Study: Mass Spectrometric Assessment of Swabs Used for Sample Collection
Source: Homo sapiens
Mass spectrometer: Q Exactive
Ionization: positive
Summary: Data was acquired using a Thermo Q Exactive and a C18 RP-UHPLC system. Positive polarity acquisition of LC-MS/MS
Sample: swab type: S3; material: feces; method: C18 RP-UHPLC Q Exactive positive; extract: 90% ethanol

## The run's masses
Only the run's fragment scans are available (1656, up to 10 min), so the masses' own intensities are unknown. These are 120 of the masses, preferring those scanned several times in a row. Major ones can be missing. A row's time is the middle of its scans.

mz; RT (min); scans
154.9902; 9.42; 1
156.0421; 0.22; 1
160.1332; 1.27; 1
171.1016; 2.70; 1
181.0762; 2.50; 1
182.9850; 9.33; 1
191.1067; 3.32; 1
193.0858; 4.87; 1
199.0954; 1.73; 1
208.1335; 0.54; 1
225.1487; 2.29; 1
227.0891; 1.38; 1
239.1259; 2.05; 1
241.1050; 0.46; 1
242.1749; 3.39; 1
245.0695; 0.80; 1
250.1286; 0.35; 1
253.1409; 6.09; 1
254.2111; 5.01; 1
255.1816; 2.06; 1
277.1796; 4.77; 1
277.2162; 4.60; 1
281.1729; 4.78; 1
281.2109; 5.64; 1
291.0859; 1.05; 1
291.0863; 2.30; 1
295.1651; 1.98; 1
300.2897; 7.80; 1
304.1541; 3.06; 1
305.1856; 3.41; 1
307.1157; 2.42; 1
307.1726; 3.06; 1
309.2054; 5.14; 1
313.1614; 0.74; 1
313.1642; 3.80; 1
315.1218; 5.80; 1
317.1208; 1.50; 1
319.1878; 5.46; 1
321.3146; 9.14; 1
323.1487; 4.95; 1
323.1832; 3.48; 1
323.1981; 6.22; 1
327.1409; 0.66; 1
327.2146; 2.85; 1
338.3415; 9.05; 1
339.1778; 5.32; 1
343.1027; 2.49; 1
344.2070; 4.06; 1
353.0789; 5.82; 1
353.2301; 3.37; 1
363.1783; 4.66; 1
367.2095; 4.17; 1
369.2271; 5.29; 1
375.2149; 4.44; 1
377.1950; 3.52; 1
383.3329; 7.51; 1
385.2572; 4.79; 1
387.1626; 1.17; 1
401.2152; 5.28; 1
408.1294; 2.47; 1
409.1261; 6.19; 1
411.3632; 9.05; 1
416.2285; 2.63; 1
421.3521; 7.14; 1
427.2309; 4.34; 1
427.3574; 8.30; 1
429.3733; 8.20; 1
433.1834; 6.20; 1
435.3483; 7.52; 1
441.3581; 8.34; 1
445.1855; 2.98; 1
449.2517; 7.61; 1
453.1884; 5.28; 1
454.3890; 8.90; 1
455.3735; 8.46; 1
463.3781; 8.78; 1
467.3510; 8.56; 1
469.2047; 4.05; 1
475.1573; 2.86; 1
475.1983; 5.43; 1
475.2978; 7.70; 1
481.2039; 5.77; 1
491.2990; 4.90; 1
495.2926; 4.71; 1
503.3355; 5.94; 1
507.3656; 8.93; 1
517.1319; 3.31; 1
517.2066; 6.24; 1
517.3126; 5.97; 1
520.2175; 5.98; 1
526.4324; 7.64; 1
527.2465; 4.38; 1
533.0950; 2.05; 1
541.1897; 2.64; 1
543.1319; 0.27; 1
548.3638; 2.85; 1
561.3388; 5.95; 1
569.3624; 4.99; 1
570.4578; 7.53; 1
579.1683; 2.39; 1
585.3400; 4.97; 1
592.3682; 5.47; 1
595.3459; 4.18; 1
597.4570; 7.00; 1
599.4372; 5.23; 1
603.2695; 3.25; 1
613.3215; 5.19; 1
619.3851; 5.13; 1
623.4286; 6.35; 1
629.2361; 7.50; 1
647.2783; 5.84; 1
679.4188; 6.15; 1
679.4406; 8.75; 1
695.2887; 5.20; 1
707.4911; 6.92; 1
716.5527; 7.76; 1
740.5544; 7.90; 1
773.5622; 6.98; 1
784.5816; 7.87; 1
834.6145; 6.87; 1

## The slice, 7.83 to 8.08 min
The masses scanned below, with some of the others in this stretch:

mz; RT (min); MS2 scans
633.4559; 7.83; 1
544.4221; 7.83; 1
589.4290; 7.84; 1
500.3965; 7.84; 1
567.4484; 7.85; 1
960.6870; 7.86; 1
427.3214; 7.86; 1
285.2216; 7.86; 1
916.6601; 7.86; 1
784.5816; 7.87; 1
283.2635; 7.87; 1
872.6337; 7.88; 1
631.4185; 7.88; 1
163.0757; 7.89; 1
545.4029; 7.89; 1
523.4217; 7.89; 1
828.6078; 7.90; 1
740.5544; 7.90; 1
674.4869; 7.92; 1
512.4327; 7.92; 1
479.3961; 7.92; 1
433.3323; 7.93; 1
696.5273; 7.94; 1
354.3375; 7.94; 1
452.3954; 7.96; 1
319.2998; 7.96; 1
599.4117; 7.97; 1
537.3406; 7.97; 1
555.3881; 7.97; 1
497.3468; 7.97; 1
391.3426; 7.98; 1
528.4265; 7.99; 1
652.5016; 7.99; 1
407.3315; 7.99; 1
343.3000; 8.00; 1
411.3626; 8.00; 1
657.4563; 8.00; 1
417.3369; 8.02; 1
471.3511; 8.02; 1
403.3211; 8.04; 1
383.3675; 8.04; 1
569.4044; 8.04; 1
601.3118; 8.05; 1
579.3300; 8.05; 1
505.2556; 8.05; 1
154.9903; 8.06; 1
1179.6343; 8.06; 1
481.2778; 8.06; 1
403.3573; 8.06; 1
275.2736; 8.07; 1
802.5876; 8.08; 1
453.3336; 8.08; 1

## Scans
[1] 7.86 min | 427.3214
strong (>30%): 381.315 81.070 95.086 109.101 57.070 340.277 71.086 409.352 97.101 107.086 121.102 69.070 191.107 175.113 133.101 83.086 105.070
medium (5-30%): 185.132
Best ion formula, uncertain: C28H43O3+. Estimated probability 0.83.
Assigned peaks: 381.315 C27H41O+ loss of CH2O2; 340.277 C24H36O+•; 191.107 C12H15O2+; 185.132 C14H17+; 175.113 C12H15O+; 133.101 C10H13+; 109.101 C8H13+; 107.086 C8H11+; 105.070 C8H9+; 97.101 C7H13+; 95.086 C7H11+; 83.086 C6H11+; 81.070 C6H9+; 71.086 C5H11+; 69.070 C5H9+; 57.070 C4H9+

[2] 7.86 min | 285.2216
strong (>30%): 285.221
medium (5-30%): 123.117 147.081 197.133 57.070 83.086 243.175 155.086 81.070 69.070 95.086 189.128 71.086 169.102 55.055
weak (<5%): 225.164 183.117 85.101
Likely formula C20H28O ([M+H]+, ion C20H29O+). Estimated probability 0.79.
Ranked candidates for C20H28O [M+H]+: 7-Dehydroabietanone, CC(C)c1ccc2c(c1)C(=O)CC1C(C)(C)CCCC21C: 49%; something else: 51%
Assigned peaks: 285.221 C20H29O+ precursor; 243.175 C17H23O+ loss of C3H6; 225.164 C17H21+ loss of C3H8O; 197.133 C15H17+ loss of C5H12O; 189.128 C13H17O+ loss of C7H12; 183.117 C14H15+; 169.102 C13H13+; 155.086 C12H11+; 147.081 C10H11O+; 123.117 C9H15+; 95.086 C7H11+; 85.101 C6H13+; 83.086 C6H11+; 81.070 C6H9+; 71.086 C5H11+; 69.070 C5H9+; 57.070 C4H9+; 55.055 C4H7+

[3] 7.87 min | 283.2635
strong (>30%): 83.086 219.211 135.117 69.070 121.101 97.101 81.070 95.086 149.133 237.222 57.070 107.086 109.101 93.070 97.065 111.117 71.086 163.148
C18H34O2, [M+H]+: FA 18:1 or an isomer (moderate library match).
Assigned peaks: 219.211 C16H27+; 149.133 C11H17+; 135.117 C10H15+; 111.117 C8H15+; 109.101 C8H13+; 107.086 C8H11+; 97.101 C7H13+; 97.065 C6H9O+; 95.086 C7H11+; 93.070 C7H9+; 83.086 C6H11+; 81.070 C6H9+; 71.086 C5H11+; 69.070 C5H9+; 57.070 C4H9+

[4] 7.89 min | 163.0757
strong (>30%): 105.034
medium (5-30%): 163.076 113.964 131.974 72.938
Ion formula C10H11O2+; adduct and structure open. Estimated probability 0.92.
Assigned peaks: 163.076 C10H11O2+ precursor; 105.034 C7H5O+ loss of C3H6O

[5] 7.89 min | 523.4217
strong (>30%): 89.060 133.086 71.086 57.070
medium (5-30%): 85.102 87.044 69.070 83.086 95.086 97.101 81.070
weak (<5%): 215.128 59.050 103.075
Ion formula C28H59O8+; adduct and structure open. Estimated probability 0.99.
Assigned peaks: 215.128 C11H19O4+; 103.075 C5H11O2+; 97.101 C7H13+; 95.086 C7H11+; 87.044 C4H7O2+; 85.102 C6H13+; 83.086 C6H11+; 81.070 C6H9+; 71.086 C5H11+; 69.070 C5H9+; 59.050 C3H7O+; 57.070 C4H9+

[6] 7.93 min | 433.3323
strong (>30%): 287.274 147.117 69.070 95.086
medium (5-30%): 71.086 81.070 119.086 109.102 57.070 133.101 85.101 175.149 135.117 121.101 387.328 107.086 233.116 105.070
Best ion formula, uncertain: C27H45O4+. Estimated probability 0.77.
Assigned peaks: 287.274 C21H35+; 175.149 C13H19+; 147.117 C11H15+; 135.117 C10H15+; 133.101 C10H13+; 119.086 C9H11+; 109.102 C8H13+; 107.086 C8H11+; 105.070 C8H9+; 95.086 C7H11+; 85.101 C6H13+; 81.070 C6H9+; 71.086 C5H11+; 69.070 C5H9+; 57.070 C4H9+

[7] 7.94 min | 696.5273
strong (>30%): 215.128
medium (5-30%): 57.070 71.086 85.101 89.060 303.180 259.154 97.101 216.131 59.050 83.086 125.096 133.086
Likely formula C36H70O11 ([M+NH4]+, ion C36H74NO11+). Estimated probability 0.79.
Ranked candidates for C36H70O11 [M+NH4]+: CCCCCCCCCCCCCOCCOCCOCCOCCOCCOCCOCCOC(=O)CCCCCCCC(=O)O (in silico): 12%; something else: 88%
Assigned peaks: 303.180 C15H27O6+; 259.154 C13H23O5+; 215.128 C11H19O4+; 133.086 C6H13O3+; 125.096 C8H13O+; 97.101 C7H13+; 89.060 C4H9O2+; 85.101 C6H13+; 83.086 C6H11+; 71.086 C5H11+; 59.050 C3H7O+; 57.070 C4H9+

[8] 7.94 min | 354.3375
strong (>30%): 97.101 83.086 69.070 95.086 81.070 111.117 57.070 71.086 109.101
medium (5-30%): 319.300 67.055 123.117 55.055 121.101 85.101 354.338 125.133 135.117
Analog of FA 22:1 amide; mass difference +15.9949, +O. 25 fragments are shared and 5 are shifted. Ion C22H44NO2+, neutral C22H43NO2. Probably an extra oxygen (hydroxylated or oxidized form); the site is not known. The scaffold is a hypothesis.
Assigned peaks: 354.338 C22H44NO2+ precursor; 319.300 C22H39O+ loss of H2O + NH3; 135.117 C10H15+; 125.133 C9H17+; 123.117 C9H15+; 111.117 C8H15+; 109.101 C8H13+; 97.101 C7H13+; 95.086 C7H11+; 85.101 C6H13+; 83.086 C6H11+; 81.070 C6H9+; 71.086 C5H11+; 69.070 C5H9+; 67.055 C5H7+; 57.070 C4H9+; 55.055 C4H7+

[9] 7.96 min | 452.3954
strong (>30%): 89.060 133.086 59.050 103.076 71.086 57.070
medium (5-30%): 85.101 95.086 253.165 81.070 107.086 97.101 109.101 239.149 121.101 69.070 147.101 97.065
Best ion formula, uncertain: C24H54NO6+. Estimated probability 0.64.
Ranked candidates for C24H50O6 [M+NH4]+: CCCCCCCCCCCCCOCCOCCOCCOCCOCCOC: 26%; CCCCCCCCCCCCCCOCCOCCOCCOCCOCCO: 5%; something else: 69%
Assigned peaks: 253.165 C11H25O6+; 239.149 C10H23O6+; 147.101 C7H15O3+; 109.101 C8H13+; 107.086 C8H11+; 103.076 C5H11O2+; 97.101 C7H13+; 97.065 C6H9O+; 95.086 C7H11+; 85.101 C6H13+; 81.070 C6H9+; 71.086 C5H11+; 69.070 C5H9+; 59.050 C3H7O+; 57.070 C4H9+

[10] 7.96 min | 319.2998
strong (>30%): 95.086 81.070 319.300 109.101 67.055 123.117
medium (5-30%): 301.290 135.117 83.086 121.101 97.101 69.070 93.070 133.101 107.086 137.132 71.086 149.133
Ion formula C22H39O+; adduct and structure open. Estimated probability 1.00. Likely class: Fatty Acyls.
Assigned peaks: 319.300 C22H39O+ precursor; 301.290 C22H37+ loss of H2O; 149.133 C11H17+; 137.132 C10H17+; 135.117 C10H15+; 133.101 C10H13+; 123.117 C9H15+; 109.101 C8H13+; 107.086 C8H11+; 97.101 C7H13+; 95.086 C7H11+; 93.070 C7H9+; 83.086 C6H11+; 81.070 C6H9+; 71.086 C5H11+; 69.070 C5H9+; 67.055 C5H7+

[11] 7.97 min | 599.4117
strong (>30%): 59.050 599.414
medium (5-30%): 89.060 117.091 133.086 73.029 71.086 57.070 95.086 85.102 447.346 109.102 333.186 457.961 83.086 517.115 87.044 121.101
Low-mass fragments fit 133.086 C6H13O3+, 117.091 C6H13O2+, 109.102 C8H13+, 95.086 C7H11+, 89.060 C4H9O2+, 87.044 C4H7O2+, 85.102 C6H13+, 83.086 C6H11+, 73.029 C3H5O2+, 71.086 C5H11+, 59.050 C3H7O+, 57.070 C4H9+. Possible markers: 133.086 (polyethylene glycol unit), 89.060 (polyethylene glycol unit).

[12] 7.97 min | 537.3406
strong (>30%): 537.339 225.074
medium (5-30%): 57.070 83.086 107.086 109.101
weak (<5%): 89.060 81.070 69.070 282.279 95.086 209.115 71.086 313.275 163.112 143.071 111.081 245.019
Low-mass fragments fit 163.112 C11H15O+, 143.071 C7H11O3+, 111.081 C7H11O+, 109.101 C8H13+, 107.086 C8H11+, 95.086 C7H11+, 89.060 C4H9O2+, 83.086 C6H11+, 81.070 C6H9+, 71.086 C5H11+, 69.070 C5H9+, 57.070 C4H9+.

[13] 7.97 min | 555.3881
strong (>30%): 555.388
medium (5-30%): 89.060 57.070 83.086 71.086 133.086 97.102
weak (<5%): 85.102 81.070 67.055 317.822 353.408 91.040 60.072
Candidate ion formulas, none certain: C31H55O8+ 0.73. If right, neutral C31H54O8, [M+H]+. If C31H55O8+: peaks explained: 97.102 C7H13+, 85.102 C6H13+, 83.086 C6H11+, 81.070 C6H9+, 71.086 C5H11+, 67.055 C5H7+, 57.070 C4H9+.

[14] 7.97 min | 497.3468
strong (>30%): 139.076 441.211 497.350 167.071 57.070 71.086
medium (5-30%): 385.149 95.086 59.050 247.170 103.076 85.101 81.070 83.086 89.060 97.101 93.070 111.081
Low-mass fragments fit 111.081 C7H11O+, 103.076 C5H11O2+, 97.101 C7H13+, 95.086 C7H11+, 93.070 C7H9+, 89.060 C4H9O2+, 85.101 C6H13+, 83.086 C6H11+, 81.070 C6H9+, 71.086 C5H11+, 59.050 C3H7O+, 57.070 C4H9+. Possible markers: 89.060 (polyethylene glycol unit).

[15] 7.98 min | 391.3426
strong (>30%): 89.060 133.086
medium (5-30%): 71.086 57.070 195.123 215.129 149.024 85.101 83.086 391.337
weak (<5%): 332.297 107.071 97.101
Tentatively 2-[2-[2-(2-tetradecoxyethoxy)ethoxy]ethoxy]ethanol, CCCCCCCCCCCCCCOCCOCCOCCOCCO or a related isomer (C22H46O5, [M+H]+). Estimated probability 0.64.
Assigned peaks: 195.123 C8H19O5+; 107.071 C4H11O3+; 97.101 C7H13+; 85.101 C6H13+; 83.086 C6H11+; 71.086 C5H11+; 57.070 C4H9+

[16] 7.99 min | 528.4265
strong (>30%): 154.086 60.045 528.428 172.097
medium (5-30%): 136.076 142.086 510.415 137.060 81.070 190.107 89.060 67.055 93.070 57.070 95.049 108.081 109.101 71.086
Formula C30H57NO6 ([M+H]+), rings plus double bonds: 3. No structure assigned.
Assigned peaks: 528.428 C30H58NO6+ precursor; 510.415 C30H56NO5+ loss of H2O; 190.107 C8H16NO4+; 172.097 C8H14NO3+; 154.086 C8H12NO2+; 142.086 C7H12NO2+; 137.060 C8H9O2+; 136.076 C8H10NO+; 109.101 C8H13+; 108.081 C7H10N+; 95.049 C6H7O+; 93.070 C7H9+; 81.070 C6H9+; 71.086 C5H11+; 67.055 C5H7+; 60.045 C2H6NO+; 57.070 C4H9+

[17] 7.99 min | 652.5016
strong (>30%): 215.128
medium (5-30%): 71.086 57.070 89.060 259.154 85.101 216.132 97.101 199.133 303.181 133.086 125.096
Best ion formula, uncertain: C34H70NO10+. Estimated probability 0.68.
Assigned peaks: 303.181 C15H27O6+; 259.154 C13H23O5+; 215.128 C11H19O4+; 199.133 C11H19O3+; 125.096 C8H13O+; 97.101 C7H13+; 85.101 C6H13+; 71.086 C5H11+; 57.070 C4H9+

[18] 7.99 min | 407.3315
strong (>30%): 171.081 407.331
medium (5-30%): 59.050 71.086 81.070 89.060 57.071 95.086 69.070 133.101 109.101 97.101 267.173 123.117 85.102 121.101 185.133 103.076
Best ion formula, uncertain: C29H43O+. Possibly formed in the source. Estimated probability 0.59.
Assigned peaks: 407.331 C29H43O+ precursor; 185.133 C14H17+; 171.081 C12H11O+; 133.101 C10H13+; 123.117 C9H15+; 109.101 C8H13+; 97.101 C7H13+; 95.086 C7H11+; 85.102 C6H13+; 81.070 C6H9+; 71.086 C5H11+; 69.070 C5H9+; 59.050 C3H7O+; 57.071 C4H9+

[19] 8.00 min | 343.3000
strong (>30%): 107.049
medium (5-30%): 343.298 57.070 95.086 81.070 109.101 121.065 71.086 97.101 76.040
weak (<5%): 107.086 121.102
Best ion formula, uncertain: C24H39O+. Estimated probability 0.57.
Ranked candidates for C24H38O [M+H]+: 3-octadeca-9,13-dienylphenol, CCCCC=CCCC=CCCCCCCCCc1cccc(O)c1: 7%; CC(C)CCCC(C)C1CCC2C(c3cccc(O)c3)CCCC12C: 6%; CC(C)CCCC(C)C1CCC2C(c3ccc(O)cc3)CCCC12C: 4%; something else: 83%
Assigned peaks: 343.298 C24H39O+ precursor; 121.065 C8H9O+; 109.101 C8H13+; 107.086 C8H11+; 107.049 C7H7O+; 97.101 C7H13+; 95.086 C7H11+; 81.070 C6H9+; 71.086 C5H11+; 57.070 C4H9+

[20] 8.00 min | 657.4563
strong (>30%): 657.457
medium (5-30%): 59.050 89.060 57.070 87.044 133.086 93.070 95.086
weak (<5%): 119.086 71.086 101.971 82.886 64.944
Candidate ion formulas, none certain: C36H65O10+ 0.77. If right, neutral C36H64O10, [M+H]+. If C36H65O10+: fragments: 119.086 C9H11+, 95.086 C7H11+, 93.070 C7H9+, 87.044 C4H7O2+, 71.086 C5H11+, 59.050 C3H7O+, 57.070 C4H9+.

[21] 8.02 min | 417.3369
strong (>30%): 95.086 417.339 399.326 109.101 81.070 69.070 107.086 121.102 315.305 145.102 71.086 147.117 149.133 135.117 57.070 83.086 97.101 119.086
Ion formula C27H45O3+; adduct and structure open. Estimated probability 1.00.
Assigned peaks: 417.339 C27H45O3+ precursor; 399.326 C27H43O2+ loss of H2O; 315.305 C23H39+; 149.133 C11H17+; 147.117 C11H15+; 145.102 C11H13+; 135.117 C10H15+; 119.086 C9H11+; 109.101 C8H13+; 107.086 C8H11+; 97.101 C7H13+; 95.086 C7H11+; 83.086 C6H11+; 81.070 C6H9+; 71.086 C5H11+; 69.070 C5H9+; 57.070 C4H9+

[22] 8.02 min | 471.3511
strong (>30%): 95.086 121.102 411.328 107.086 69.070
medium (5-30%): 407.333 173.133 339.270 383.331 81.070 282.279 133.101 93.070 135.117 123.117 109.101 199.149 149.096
Low-mass fragments fit 173.133 C13H17+, 135.117 C10H15+, 133.101 C10H13+, 123.117 C9H15+, 109.101 C8H13+, 107.086 C8H11+, 95.086 C7H11+, 93.070 C7H9+, 81.070 C6H9+, 69.070 C5H9+. Candidate ion formulas, none certain: C27H51O4S+ 0.18.

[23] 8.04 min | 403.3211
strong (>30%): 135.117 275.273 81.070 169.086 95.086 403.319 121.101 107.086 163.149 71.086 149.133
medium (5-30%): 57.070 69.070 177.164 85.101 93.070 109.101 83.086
Ion formula C26H43O3+; adduct and structure open. Estimated probability 0.98.
Assigned peaks: 403.319 C26H43O3+ precursor; 275.273 C20H35+; 177.164 C13H21+; 169.086 C9H13O3+; 163.149 C12H19+; 149.133 C11H17+; 135.117 C10H15+; 109.101 C8H13+; 107.086 C8H11+; 95.086 C7H11+; 93.070 C7H9+; 85.101 C6H13+; 83.086 C6H11+; 81.070 C6H9+; 71.086 C5H11+; 69.070 C5H9+; 57.070 C4H9+

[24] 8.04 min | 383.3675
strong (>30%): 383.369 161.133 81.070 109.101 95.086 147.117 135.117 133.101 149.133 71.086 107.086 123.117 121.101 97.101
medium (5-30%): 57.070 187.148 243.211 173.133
Ion formula C28H47+; adduct and structure open. Estimated probability 1.00. Likely class: Steroids and steroid derivatives.
Ranked candidates: Campesterol, CC(C)C(C)CCC(C)C1CCC2C3CC=C4CC(O)CCC4(C)C3CCC12C as [M+H-H2O]+: 26%; 6alpha-hydroxycampestanol, CC(C)C(C)CCC(C)C1CCC2C3CC(O)C4CC(O)CCC4(C)C3CCC12C as [M+H-2H2O]+: 4%; something else: 70%
Assigned peaks: 383.369 C28H47+ precursor; 243.211 C18H27+; 187.148 C14H19+; 173.133 C13H17+; 161.133 C12H17+; 149.133 C11H17+; 147.117 C11H15+; 135.117 C10H15+; 133.101 C10H13+; 123.117 C9H15+; 109.101 C8H13+; 107.086 C8H11+; 97.101 C7H13+; 95.086 C7H11+; 81.070 C6H9+; 71.086 C5H11+; 57.070 C4H9+

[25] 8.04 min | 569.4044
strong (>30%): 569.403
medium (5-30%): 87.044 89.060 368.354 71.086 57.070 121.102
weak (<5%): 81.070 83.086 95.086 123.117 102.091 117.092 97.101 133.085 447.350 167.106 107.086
Best ion formula, uncertain: C30H58NaO8+. This ion alone may not settle the call. Estimated probability 0.65.
Assigned peaks: 569.403 C30H58NaO8+ precursor; 167.106 C10H15O2+; 123.117 C9H15+; 117.092 C6H13O2+; 107.086 C8H11+; 97.101 C7H13+; 95.086 C7H11+; 87.044 C4H7O2+; 83.086 C6H11+; 81.070 C6H9+; 71.086 C5H11+; 57.070 C4H9+

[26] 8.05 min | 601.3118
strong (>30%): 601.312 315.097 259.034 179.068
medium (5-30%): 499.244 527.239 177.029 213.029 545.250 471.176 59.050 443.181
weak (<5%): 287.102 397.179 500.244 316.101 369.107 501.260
Likely formula C28H51O10P ([M+Na]+, ion C28H51NaO10P+). Estimated probability 0.83.
Assigned peaks: 601.312 C28H51NaO10P+ precursor; 545.250 C24H43NaO10P+ loss of C4H8; 527.239 C24H41NaO9P+ loss of C4H10O; 471.176 C20H33NaO9P+; 443.181 C19H33NaO8P+; 369.107 C15H23NaO7P+; 315.097 C12H21NaO6P+; 287.102 C11H21NaO5P+; 259.034 C8H13NaO6P+; 213.029 C7H11NaO4P+; 179.068 C8H12NaO3+; 177.029 C4H11NaO4P+; 59.050 C3H7O+

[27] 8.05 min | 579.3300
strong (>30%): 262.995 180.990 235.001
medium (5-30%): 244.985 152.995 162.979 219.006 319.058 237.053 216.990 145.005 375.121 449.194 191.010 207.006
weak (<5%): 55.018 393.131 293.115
Appears at about the same time as scan 26, and the two masses fit one molecule, C28H51O10P, as [M+Na]+ there and [M+H]+ here. That would make the ion C28H52O10P+.
Assigned peaks: 449.194 C20H34O9P+; 393.131 C16H26O9P+; 293.115 C12H22O6P+; 262.995 C8H8O8P+; 244.985 C8H6O7P+; 237.053 C8H14O6P+; 235.001 C7H8O7P+; 219.006 C7H8O6P+; 216.990 C7H6O6P+; 207.006 C6H8O6P+; 191.010 C6H8O5P+; 180.990 C4H6O6P+; 162.979 C4H4O5P+; 152.995 C3H6O5P+; 145.005 C5H6O3P+; 55.018 C3H3O+

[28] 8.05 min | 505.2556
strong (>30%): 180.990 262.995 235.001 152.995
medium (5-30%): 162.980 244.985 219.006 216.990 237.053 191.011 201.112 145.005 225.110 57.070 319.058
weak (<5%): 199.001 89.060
Candidate ion formulas, none certain: C24H42O9P+ 0.78. If right, neutral C24H41O9P, [M+H]+. If C24H42O9P+: fragment formulas: 319.058 C12H16O8P+, 262.995 C8H8O8P+, 244.985 C8H6O7P+, 237.053 C8H14O6P+, 235.001 C7H8O7P+, 219.006 C7H8O6P+, 216.990 C7H6O6P+, 201.112 C10H17O4+, 199.001 C4H8O7P+, 191.011 C6H8O5P+, 180.990 C4H6O6P+, 162.980 C4H4O5P+, 152.995 C3H6O5P+, 145.005 C5H6O3P+, 89.060 C4H9O2+, 57.070 C4H9+.

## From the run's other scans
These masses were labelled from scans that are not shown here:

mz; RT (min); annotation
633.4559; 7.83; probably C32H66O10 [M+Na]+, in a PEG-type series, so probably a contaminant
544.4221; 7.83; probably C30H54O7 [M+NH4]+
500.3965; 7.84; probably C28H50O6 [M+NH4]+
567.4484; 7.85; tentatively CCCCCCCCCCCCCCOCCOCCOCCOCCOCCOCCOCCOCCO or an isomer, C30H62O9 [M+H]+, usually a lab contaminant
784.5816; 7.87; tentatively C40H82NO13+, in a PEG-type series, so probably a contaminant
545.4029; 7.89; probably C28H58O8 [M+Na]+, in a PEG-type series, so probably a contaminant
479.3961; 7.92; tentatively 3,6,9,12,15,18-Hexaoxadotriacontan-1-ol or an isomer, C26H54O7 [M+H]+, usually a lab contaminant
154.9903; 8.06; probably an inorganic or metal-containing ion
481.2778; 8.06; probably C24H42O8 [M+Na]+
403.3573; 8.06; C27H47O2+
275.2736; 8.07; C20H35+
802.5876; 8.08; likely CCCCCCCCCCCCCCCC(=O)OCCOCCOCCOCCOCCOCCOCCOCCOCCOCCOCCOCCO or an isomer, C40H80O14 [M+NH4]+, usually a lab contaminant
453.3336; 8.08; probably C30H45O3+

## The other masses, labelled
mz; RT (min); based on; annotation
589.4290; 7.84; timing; probably [M+Na]+ of the molecule that gives 567.4484 (tentatively CCCCCCCCCCCCCCOCCOCCOCCOCCOCCOCCOCCOCCO or an isomer), usually a lab contaminant
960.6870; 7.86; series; probably a PEG-type polymer or detergent, in a series with steps of C2H4O
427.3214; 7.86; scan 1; tentatively C28H43O3+
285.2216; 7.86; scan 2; probably C20H28O [M+H]+
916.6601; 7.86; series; probably a PEG-type polymer or detergent, in a series with steps of C2H4O
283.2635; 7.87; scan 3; tentatively FA 18:1 or an isomer, C18H34O2 [M+H]+
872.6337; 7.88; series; probably a PEG-type polymer or detergent, in a series with steps of C2H4O
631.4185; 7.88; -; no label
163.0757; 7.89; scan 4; C10H11O2+
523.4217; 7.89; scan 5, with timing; probably [M+H]+ of the molecule that gives 545.4029 (C28H58O8), in a PEG-type series, so probably a contaminant
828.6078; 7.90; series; probably a PEG-type polymer or detergent, in a series with steps of C2H4O
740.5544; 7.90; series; probably a PEG-type polymer or detergent, in a series with steps of C2H4O
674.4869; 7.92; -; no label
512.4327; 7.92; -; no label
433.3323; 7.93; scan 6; tentatively C27H45O4+
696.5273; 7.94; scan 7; probably C36H70O11 [M+NH4]+, in a PEG-type series, so probably a contaminant
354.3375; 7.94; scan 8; C22H44NO2+
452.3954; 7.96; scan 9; tentatively C24H54NO6+
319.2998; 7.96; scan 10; C22H39O+
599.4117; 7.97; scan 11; no label
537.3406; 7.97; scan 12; no label
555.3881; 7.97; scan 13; no label
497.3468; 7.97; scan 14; no label
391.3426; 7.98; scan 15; tentatively 2-[2-[2-(2-tetradecoxyethoxy)ethoxy]ethoxy]ethanol or an isomer, C22H46O5 [M+H]+, usually a lab contaminant
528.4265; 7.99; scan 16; probably C30H57NO6 [M+H]+
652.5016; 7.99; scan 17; tentatively C34H70NO10+, in a PEG-type series, so probably a contaminant
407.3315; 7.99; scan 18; tentatively C29H43O+
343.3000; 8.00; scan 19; tentatively C24H39O+
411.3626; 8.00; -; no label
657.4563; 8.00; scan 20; no label
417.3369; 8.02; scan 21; C27H45O3+
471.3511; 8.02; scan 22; no label
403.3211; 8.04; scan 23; C26H43O3+
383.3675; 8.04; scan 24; C28H47+
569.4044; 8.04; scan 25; tentatively C30H58NaO8+
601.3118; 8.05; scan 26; probably C28H51O10P [M+Na]+
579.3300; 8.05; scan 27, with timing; probably [M+H]+ of the molecule that gives 601.3118 (C28H51O10P)
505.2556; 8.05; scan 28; no label
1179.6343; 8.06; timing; probably [2M+Na]+ of the molecule that gives 601.3118 (C28H51O10P)

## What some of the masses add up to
- At 7.85 min, 2 masses probably come from one molecule, tentatively CCCCCCCCCCCCCCOCCOCCOCCOCCOCCOCCOCCOCCO or an isomer (C30H62O9), usually a lab contaminant: 567.4484 [M+H]+ and 589.4290 [M+Na]+.
- At 7.89 min, 2 masses probably come from one molecule, C28H58O8, in a PEG-type series, so probably a contaminant: 545.4029 [M+Na]+ and 523.4217 [M+H]+.
- At 8.05 min, 3 masses probably come from one molecule, C28H51O10P: 601.3118 [M+Na]+, 579.3300 [M+H]+ and 1179.6343 [2M+Na]+.